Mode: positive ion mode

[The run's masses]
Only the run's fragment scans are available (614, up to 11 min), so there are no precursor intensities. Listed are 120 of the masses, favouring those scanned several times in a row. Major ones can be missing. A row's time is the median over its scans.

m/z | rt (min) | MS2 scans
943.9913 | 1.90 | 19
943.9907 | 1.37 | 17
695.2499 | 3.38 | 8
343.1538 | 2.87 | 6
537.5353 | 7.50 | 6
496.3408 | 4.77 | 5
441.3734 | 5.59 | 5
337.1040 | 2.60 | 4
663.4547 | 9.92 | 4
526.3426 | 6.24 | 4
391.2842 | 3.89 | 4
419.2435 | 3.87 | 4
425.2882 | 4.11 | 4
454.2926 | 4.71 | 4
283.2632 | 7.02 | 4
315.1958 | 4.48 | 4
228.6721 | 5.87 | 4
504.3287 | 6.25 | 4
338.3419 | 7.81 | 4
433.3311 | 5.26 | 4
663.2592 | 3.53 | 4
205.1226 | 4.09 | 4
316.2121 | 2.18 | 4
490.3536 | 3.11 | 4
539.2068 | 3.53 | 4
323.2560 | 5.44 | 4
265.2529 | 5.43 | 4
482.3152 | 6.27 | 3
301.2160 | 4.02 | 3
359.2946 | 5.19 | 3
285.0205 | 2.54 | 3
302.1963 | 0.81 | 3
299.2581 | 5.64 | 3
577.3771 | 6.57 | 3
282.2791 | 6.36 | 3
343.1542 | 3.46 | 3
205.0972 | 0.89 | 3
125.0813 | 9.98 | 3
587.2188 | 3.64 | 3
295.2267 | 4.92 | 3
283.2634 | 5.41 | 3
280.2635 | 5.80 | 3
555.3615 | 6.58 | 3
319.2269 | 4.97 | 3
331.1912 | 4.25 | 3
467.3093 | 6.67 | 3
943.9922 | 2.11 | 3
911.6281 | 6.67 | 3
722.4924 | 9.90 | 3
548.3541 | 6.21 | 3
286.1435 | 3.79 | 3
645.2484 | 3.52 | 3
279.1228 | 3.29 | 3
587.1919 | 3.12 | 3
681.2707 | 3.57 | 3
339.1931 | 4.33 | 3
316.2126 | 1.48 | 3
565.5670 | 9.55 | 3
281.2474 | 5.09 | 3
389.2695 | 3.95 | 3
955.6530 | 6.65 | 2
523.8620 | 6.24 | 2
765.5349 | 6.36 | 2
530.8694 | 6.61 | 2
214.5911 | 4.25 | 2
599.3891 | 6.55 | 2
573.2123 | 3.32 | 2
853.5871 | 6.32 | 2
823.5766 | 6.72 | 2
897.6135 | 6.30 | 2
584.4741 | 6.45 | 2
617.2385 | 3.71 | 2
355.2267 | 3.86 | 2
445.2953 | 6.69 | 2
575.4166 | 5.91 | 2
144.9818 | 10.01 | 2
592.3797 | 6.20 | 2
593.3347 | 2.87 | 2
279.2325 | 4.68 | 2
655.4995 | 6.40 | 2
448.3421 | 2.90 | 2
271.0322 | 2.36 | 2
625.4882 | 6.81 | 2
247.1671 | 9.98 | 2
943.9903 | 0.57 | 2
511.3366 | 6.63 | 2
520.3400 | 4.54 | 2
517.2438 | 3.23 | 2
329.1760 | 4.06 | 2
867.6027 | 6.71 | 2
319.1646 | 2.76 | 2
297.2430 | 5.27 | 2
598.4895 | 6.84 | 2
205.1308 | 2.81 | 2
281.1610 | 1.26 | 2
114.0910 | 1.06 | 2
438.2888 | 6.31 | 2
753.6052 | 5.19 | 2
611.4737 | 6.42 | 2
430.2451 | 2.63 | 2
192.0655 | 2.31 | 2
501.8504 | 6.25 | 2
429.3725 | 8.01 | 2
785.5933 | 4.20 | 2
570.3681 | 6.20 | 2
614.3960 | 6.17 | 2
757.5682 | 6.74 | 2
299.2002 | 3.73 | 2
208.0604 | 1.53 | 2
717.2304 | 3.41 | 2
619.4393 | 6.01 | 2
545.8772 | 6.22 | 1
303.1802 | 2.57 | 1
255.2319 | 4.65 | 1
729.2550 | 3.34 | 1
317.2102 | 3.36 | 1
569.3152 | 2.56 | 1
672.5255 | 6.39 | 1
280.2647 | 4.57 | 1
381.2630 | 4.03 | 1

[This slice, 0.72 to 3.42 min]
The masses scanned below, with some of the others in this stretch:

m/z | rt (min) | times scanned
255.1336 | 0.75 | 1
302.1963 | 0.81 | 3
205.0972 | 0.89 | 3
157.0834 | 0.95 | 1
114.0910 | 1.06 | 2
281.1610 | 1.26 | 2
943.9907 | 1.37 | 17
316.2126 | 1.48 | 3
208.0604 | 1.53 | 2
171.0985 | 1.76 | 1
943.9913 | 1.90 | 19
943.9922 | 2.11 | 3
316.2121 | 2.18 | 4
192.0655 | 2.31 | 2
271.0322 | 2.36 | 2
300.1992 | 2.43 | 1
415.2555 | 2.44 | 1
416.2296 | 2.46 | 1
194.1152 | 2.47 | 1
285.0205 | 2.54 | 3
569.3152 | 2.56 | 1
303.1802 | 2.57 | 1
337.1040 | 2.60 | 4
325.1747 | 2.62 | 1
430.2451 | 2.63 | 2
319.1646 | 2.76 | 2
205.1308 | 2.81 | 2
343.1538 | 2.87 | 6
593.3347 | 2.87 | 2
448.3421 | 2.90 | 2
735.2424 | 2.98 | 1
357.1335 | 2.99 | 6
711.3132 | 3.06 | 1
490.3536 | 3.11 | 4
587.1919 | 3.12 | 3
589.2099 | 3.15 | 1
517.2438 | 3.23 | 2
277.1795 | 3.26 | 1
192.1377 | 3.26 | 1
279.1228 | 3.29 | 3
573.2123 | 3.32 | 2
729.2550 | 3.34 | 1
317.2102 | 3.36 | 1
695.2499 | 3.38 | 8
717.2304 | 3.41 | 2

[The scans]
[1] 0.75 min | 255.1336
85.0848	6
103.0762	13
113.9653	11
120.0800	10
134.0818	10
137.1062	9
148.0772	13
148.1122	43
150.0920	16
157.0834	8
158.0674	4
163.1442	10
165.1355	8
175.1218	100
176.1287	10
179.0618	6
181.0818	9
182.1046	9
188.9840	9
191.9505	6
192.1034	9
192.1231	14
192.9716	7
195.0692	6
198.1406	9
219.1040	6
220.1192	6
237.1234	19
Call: Likely formula C12H18N2O4 ([M+H]+, ion C12H19N2O4+). Confidence 0.76.
Peak formulas, by exact mass: 103.0762: C5H11O2+ (C7H8N2O2 lost) | 120.0800: C8H10N+ (C4H9NO4 lost) | 134.0818: C5H12NO3+ (C7H7NO lost) | 137.1062: C8H13N2+ (C4H6O4 lost) | 148.1122: C10H14N+ (C2H5NO4 lost) | 150.0920: C9H12NO+ (C3H7NO3 lost) | 175.1218: C11H15N2+ (CH4O4 lost) | 237.1234: C12H17N2O3+ (H2O lost)

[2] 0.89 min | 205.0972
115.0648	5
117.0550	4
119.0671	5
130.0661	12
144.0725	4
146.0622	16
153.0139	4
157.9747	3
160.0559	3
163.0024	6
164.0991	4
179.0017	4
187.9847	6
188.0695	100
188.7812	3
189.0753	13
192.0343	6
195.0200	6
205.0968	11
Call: Best structure, with high confidence: Tryptophan, NC(Cc1c[nH]c2ccccc12)C(=O)O (C11H12N2O2, [M+H]+). Confidence 0.92. Class: Indoles and derivatives.
Ranked candidates for C11H12N2O2 [M+H]+: Tryptophan, NC(Cc1c[nH]c2ccccc12)C(=O)O 92% | not listed 8%
Peak formulas, by exact mass: 130.0661: C9H8N+ indolylmethyl (quinolinium) | 188.0695: C11H10NO2+ (NH3 lost) | 205.0968: precursor

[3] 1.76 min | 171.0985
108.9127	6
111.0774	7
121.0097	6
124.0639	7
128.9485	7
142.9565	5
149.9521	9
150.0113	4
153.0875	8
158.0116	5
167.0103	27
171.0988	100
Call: Losses from the precursor: H2O to 153.0875, C2H4O2 to 111.0774. No formula scored well. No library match.

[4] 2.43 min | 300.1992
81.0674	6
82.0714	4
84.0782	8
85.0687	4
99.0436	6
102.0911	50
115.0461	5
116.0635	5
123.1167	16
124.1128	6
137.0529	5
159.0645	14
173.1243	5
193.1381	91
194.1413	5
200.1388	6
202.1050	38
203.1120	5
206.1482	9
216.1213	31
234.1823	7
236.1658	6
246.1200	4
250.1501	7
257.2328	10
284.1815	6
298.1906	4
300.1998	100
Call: Fragments with one fitting formula: 124.1128 C8H14N+, 123.1167 C9H15+. No formula scored well. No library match.

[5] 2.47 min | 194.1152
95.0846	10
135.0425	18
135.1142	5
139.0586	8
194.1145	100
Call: Likely formula C9H17NO2 ([M+Na]+, ion C9H17NNaO2+). Confidence 0.92.
Peak formulas, by exact mass: 95.0846: C7H11+ (C2H6NNaO2 lost) | 135.0425: C6H8NaO2+ (C3H9N lost) | 194.1145: precursor

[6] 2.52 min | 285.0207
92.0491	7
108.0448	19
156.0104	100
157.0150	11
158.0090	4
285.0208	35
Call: Best structure, with high confidence: Sulfachloropyridazine, Nc1ccc(S(=O)(=O)Nc2ccc(Cl)nn2)cc1 (C10H9ClN4O2S, [M+H]+). Confidence 0.91. Class: Benzene and substituted derivatives.
Ranked candidates for C10H9ClN4O2S [M+H]+: Sulfachloropyridazine, Nc1ccc(S(=O)(=O)Nc2ccc(Cl)nn2)cc1 91% | Sulfaclozine, Nc1ccc(S(=O)(=O)Nc2cncc(Cl)n2)cc1 4% | not listed 5%
Peak formulas, by exact mass: 92.0491: C6H6N+ (piece *c1ccc(N)cc1) | 108.0448: C6H6NO+ (C4H4ClN3OS lost) | 156.0104: C6H6NO2S+ (piece *S(=O)(=O)c1ccc(N)cc1) | 285.0208: precursor

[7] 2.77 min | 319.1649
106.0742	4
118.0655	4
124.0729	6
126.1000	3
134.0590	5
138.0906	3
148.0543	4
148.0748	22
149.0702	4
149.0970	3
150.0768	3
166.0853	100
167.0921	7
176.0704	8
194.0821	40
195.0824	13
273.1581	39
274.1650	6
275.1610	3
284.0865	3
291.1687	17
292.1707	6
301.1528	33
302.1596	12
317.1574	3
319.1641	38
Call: Likely formula C17H22N2O4 ([M+H]+, ion C17H23N2O4+). Confidence 0.92.
Peak formulas, by exact mass: 134.0590: C8H8NO+ (C9H15NO3 lost) | 148.0748: C9H10NO+ (C8H13NO3 lost) | 166.0853: C9H12NO2+ (C8H11NO2 lost) | 176.0704: C10H10NO2+ (C7H13NO2 lost) | 194.0821: C10H12NO3+ (C7H11NO lost) | 273.1581: C16H21N2O2+ (CH2O2 lost) | 291.1687: C16H23N2O3+ (CO lost) | 301.1528: C17H21N2O3+ (H2O lost)

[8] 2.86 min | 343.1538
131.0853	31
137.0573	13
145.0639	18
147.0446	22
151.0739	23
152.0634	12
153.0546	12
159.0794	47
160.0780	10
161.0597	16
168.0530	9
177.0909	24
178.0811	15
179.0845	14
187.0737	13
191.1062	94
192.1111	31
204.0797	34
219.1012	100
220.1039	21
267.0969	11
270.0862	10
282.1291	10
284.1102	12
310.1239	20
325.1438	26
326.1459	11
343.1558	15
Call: Composition C20H23O5+; not identified further. Confidence 1.00.
Peak formulas, by exact mass: 131.0853: C10H11+ | 145.0639: C10H9O+ (C10H14O4 lost) | 147.0446: C9H7O2+ (C11H16O3 lost) | 153.0546: C8H9O3+ (C12H14O2 lost) | 159.0794: C11H11O+ (C9H12O4 lost) | 161.0597: C10H9O2+ (C10H14O3 lost) | 177.0909: C11H13O2+ (C9H10O3 lost) | 179.0845: C14H11+ (C6H12O5 lost) | 191.1062: C12H15O2+ (C8H8O3 lost) | 219.1012: C13H15O3+ (C7H8O2 lost) | 325.1438: C20H21O4+ (H2O lost) | 343.1558: precursor

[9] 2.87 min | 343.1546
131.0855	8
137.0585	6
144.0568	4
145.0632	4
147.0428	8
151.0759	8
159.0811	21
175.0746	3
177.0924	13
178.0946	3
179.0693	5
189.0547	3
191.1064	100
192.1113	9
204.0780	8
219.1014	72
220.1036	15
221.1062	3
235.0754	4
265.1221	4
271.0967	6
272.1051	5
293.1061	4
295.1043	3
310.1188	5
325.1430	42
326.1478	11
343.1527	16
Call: Composition C20H23O5+; not identified further. Confidence 1.00.
Peak formulas, by exact mass: 131.0855: C10H11+ | 137.0585: C8H9O2+ | 151.0759: C9H11O2+ (C11H12O3 lost) | 159.0811: C11H11O+ (C9H12O4 lost) | 179.0693: C10H11O3+ (C10H12O2 lost) | 191.1064: C12H15O2+ (C8H8O3 lost) | 219.1014: C13H15O3+ (C7H8O2 lost) | 271.0967: C16H15O4+ (C4H8O lost) | 325.1430: C20H21O4+ (H2O lost) | 343.1527: precursor

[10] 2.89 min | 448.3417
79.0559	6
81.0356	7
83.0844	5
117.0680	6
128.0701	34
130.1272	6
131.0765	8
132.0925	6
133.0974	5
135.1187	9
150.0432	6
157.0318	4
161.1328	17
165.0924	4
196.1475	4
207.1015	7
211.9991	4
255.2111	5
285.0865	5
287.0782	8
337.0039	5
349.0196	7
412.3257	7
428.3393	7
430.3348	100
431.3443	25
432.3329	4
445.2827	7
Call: Best ion formula, uncertain: C27H46NO4+.

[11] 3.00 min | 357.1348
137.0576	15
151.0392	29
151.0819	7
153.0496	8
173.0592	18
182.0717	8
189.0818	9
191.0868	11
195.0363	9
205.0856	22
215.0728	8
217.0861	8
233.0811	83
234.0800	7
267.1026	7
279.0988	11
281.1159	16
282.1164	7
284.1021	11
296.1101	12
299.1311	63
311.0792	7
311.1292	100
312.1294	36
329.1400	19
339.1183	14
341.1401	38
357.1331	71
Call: Best ion formula, uncertain: C20H21O6+. Confidence 0.66.
Peak formulas, by exact mass: 151.0392: C8H7O3+ | 173.0592: C11H9O2+ (C9H12O4 lost) | 205.0856: C12H13O3+ (C8H8O3 lost) | 217.0861: C13H13O3+ (C7H8O3 lost) | 233.0811: C13H13O4+ (C7H8O2 lost) | 267.1026: C17H15O3+ (C3H6O3 lost) | 281.1159: C18H17O3+ (C2H4O3 lost) | 284.1021: C17H16O4+• | 311.1292: C19H19O4+ (CH2O2 lost) | 329.1400: C19H21O5+ (CO lost) | 357.1331: precursor

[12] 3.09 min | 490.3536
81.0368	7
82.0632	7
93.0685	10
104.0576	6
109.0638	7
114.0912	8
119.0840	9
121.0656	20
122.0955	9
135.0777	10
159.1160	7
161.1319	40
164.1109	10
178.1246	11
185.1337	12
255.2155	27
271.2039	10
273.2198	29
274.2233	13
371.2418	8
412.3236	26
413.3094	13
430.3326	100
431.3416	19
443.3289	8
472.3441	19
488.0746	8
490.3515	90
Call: Best ion formula, uncertain: C29H48NO5+. This scan alone may not settle the call. Confidence 0.84.
Ranked candidates for C29H47NO5 [M+H]+: CC(=O)OC1CC2C3CCC4C(=O)C(O)CCC4(C)C3CCC2(C)C1C(C)C1NCC(C)CC1O 10% | not listed 90%
Peak formulas, by exact mass: 109.0638: C7H9O+ | 114.0912: C6H12NO+ | 121.0656: C8H9O+ | 122.0955: C8H12N+ | 159.1160: C12H15+ | 161.1319: C12H17+ | 271.2039: C19H27O+ | 273.2198: C19H29O+ | 430.3326: C27H44NO3+ (C2H4O2 lost) | 431.3416: C27H45NO3+• | 472.3441: C29H46NO4+ (H2O lost) | 490.3515: precursor

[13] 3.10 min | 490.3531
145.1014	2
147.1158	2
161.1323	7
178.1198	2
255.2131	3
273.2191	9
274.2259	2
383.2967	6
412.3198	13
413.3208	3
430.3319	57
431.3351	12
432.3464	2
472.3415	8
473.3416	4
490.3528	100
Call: Likely formula C29H47NO5 ([M+H]+, ion C29H48NO5+). Confidence 0.92. Class: Steroids and steroid derivatives.
Ranked candidates for C29H47NO5 [M+H]+: CC(=O)OC1CC(CO)CNC12OC1CC3C4CCC5CC(O)CCC5(C)C4CCC3(C)C1C2C (in silico) 15% | CC(=O)OC1CCC2(C)C(CCC3C2CCC2(C)C3CC3OC4(NCC(CO)CC4O)C(C)C32)C1 (in silico) 3% | not listed 82%
Peak formulas, by exact mass: 161.1323: C12H17+ | 273.2191: C19H29O+ | 383.2967: C26H39O2+ (C3H9NO3 lost) | 412.3198: C27H42NO2+ (C2H6O3 lost) | 430.3319: C27H44NO3+ (C2H4O2 lost) | 432.3464: C27H46NO3+ (C2H2O2 lost) | 472.3415: C29H46NO4+ (H2O lost) | 490.3528: precursor

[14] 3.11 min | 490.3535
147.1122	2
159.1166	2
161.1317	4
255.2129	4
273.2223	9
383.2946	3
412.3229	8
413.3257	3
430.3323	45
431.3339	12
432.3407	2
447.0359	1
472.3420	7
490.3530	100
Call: Likely formula C29H47NO5 ([M+H]+, ion C29H48NO5+). Confidence 0.91. Class: Steroids and steroid derivatives.
Ranked candidates for C29H47NO5 [M+H]+: CC(=O)OC1CC(CO)CNC12OC1CC3C4CCC5CC(O)CCC5(C)C4CCC3(C)C1C2C (in silico) 15% | CC(=O)OC1CCC2(C)C(CCC3C2CCC2(C)C3CC3OC4(NCC(CO)CC4O)C(C)C32)C1 (in silico) 3% | not listed 82%
Peak formulas, by exact mass: 161.1317: C12H17+ | 273.2223: C19H29O+ | 383.2946: C26H39O2+ (C3H9NO3 lost) | 412.3229: C27H42NO2+ (C2H6O3 lost) | 430.3323: C27H44NO3+ (C2H4O2 lost) | 472.3420: C29H46NO4+ (H2O lost) | 490.3530: precursor

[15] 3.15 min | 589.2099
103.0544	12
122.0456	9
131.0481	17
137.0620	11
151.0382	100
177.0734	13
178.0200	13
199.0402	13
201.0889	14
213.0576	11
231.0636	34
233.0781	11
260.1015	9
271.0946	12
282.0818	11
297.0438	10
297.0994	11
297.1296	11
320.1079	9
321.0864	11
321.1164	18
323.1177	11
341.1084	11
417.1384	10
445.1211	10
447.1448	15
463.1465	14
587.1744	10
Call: Fragments with one fitting formula: 103.0544 C8H7+. No formula scored well. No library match.

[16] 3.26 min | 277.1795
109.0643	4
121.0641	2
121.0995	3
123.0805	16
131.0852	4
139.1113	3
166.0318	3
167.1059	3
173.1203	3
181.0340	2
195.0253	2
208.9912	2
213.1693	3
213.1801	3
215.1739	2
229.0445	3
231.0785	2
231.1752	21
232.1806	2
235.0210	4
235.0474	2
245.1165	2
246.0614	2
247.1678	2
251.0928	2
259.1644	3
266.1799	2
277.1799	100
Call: Composition C17H25O3+; not identified further. Confidence 0.99.
Ranked candidates for C17H24O3 [M+H]+: 13-Keto-8(14)-Podocarpen-18-oic acid, CC1(C(=O)O)CCCC2(C)C3CCC(=O)C=C3CCC12 17% | CC1(C(=O)O)CCC2C(CCC3=CC(=O)CCC32C)C1 5% | not listed 78%
Peak formulas, by exact mass: 109.0643: C7H9O+ (C10H16O2 lost) | 121.0641: C8H9O+ (C9H16O2 lost) | 123.0805: C8H11O+ (C9H14O2 lost) | 131.0852: C10H11+ (C7H14O3 lost) | 139.1113: C9H15O+ (C8H10O2 lost) | 167.1059: C10H15O2+ (C7H10O lost) | 231.1752: C16H23O+ (CH2O2 lost) | 247.1678: C16H23O2+ (CH2O lost) | 277.1799: precursor

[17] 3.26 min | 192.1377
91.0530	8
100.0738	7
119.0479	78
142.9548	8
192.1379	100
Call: Composition C12H18NO+; not identified further. Confidence 1.00. Class: Benzene and substituted derivatives.
Peak formulas, by exact mass: 119.0479: C8H7O+ (C4H11N lost) | 192.1379: precursor

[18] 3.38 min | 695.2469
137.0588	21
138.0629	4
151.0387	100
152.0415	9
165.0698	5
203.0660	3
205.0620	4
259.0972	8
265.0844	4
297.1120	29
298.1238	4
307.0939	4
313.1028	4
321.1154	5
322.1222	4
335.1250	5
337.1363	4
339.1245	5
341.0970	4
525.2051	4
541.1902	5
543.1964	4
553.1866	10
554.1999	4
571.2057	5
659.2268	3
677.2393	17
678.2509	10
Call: Composition C40H39O11+; not identified further. Confidence 0.95.
Peak formulas, by exact mass: 137.0588: C8H9O2+ | 151.0387: C8H7O3+ | 165.0698: C13H9+ | 259.0972: C15H15O4+ | 265.0844: C17H13O3+ | 297.1120: C18H17O4+ | 313.1028: C25H13+ | 339.1245: C20H19O5+ | 553.1866: C33H29O8+ (C7H10O3 lost) | 677.2393: C40H37O10+ (H2O lost)

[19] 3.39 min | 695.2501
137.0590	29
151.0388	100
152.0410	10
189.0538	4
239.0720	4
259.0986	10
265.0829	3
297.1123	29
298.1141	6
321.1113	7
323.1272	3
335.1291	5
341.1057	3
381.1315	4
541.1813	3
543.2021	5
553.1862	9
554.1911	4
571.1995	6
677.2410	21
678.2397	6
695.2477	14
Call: Composition C40H39O11+; not identified further. Confidence 0.95.
Peak formulas, by exact mass: 137.0590: C8H9O2+ | 151.0388: C8H7O3+ | 297.1123: C18H17O4+ | 321.1113: C20H17O4+ | 335.1291: C21H19O4+ | 381.1315: C22H21O6+ | 543.2021: C32H31O8+ (C8H8O3 lost) | 553.1862: C33H29O8+ (C7H10O3 lost) | 571.1995: C33H31O9+ (C7H8O2 lost) | 677.2410: C40H37O10+ (H2O lost) | 695.2477: precursor

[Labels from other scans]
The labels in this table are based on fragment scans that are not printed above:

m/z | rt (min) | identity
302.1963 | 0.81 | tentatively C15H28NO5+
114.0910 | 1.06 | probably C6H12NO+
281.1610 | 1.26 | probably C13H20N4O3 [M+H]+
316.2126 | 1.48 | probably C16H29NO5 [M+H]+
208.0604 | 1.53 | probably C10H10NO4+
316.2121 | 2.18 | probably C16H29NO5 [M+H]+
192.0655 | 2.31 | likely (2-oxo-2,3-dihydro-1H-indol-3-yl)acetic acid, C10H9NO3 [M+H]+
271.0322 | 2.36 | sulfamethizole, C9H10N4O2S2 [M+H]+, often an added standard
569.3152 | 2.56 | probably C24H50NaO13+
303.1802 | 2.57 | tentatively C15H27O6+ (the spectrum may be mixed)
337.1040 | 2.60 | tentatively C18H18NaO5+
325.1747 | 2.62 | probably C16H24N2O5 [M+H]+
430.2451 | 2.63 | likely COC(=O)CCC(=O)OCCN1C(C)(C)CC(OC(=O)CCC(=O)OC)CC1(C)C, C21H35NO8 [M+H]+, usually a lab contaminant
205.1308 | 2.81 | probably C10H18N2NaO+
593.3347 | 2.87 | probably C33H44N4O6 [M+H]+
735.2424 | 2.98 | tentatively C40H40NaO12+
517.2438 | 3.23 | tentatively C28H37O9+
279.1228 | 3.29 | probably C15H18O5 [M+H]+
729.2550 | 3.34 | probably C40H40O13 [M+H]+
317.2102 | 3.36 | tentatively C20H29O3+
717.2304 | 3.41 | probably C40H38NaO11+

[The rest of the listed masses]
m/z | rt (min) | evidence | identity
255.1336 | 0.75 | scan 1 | probably C12H18N2O4 [M+H]+
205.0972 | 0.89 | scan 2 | Tryptophan, C11H12N2O2 [M+H]+
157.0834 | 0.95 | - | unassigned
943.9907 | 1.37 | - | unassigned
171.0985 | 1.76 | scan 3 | unassigned
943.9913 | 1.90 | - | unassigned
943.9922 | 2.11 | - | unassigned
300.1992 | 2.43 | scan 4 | unassigned
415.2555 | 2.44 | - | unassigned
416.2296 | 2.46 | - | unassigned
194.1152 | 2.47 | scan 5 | probably C9H17NO2 [M+Na]+
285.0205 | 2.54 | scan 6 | Sulfachloropyridazine, C10H9ClN4O2S [M+H]+, often an added standard
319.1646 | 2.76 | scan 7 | probably C17H22N2O4 [M+H]+
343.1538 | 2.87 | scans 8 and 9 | C20H23O5+
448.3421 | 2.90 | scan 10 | tentatively C27H46NO4+
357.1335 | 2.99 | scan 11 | tentatively C20H21O6+
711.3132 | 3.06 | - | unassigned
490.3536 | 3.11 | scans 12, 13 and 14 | probably C29H47NO5 [M+H]+
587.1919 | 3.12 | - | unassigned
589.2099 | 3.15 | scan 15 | unassigned
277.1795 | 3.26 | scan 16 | C17H25O3+
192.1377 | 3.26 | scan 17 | C12H18NO+
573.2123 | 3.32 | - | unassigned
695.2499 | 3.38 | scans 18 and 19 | C40H39O11+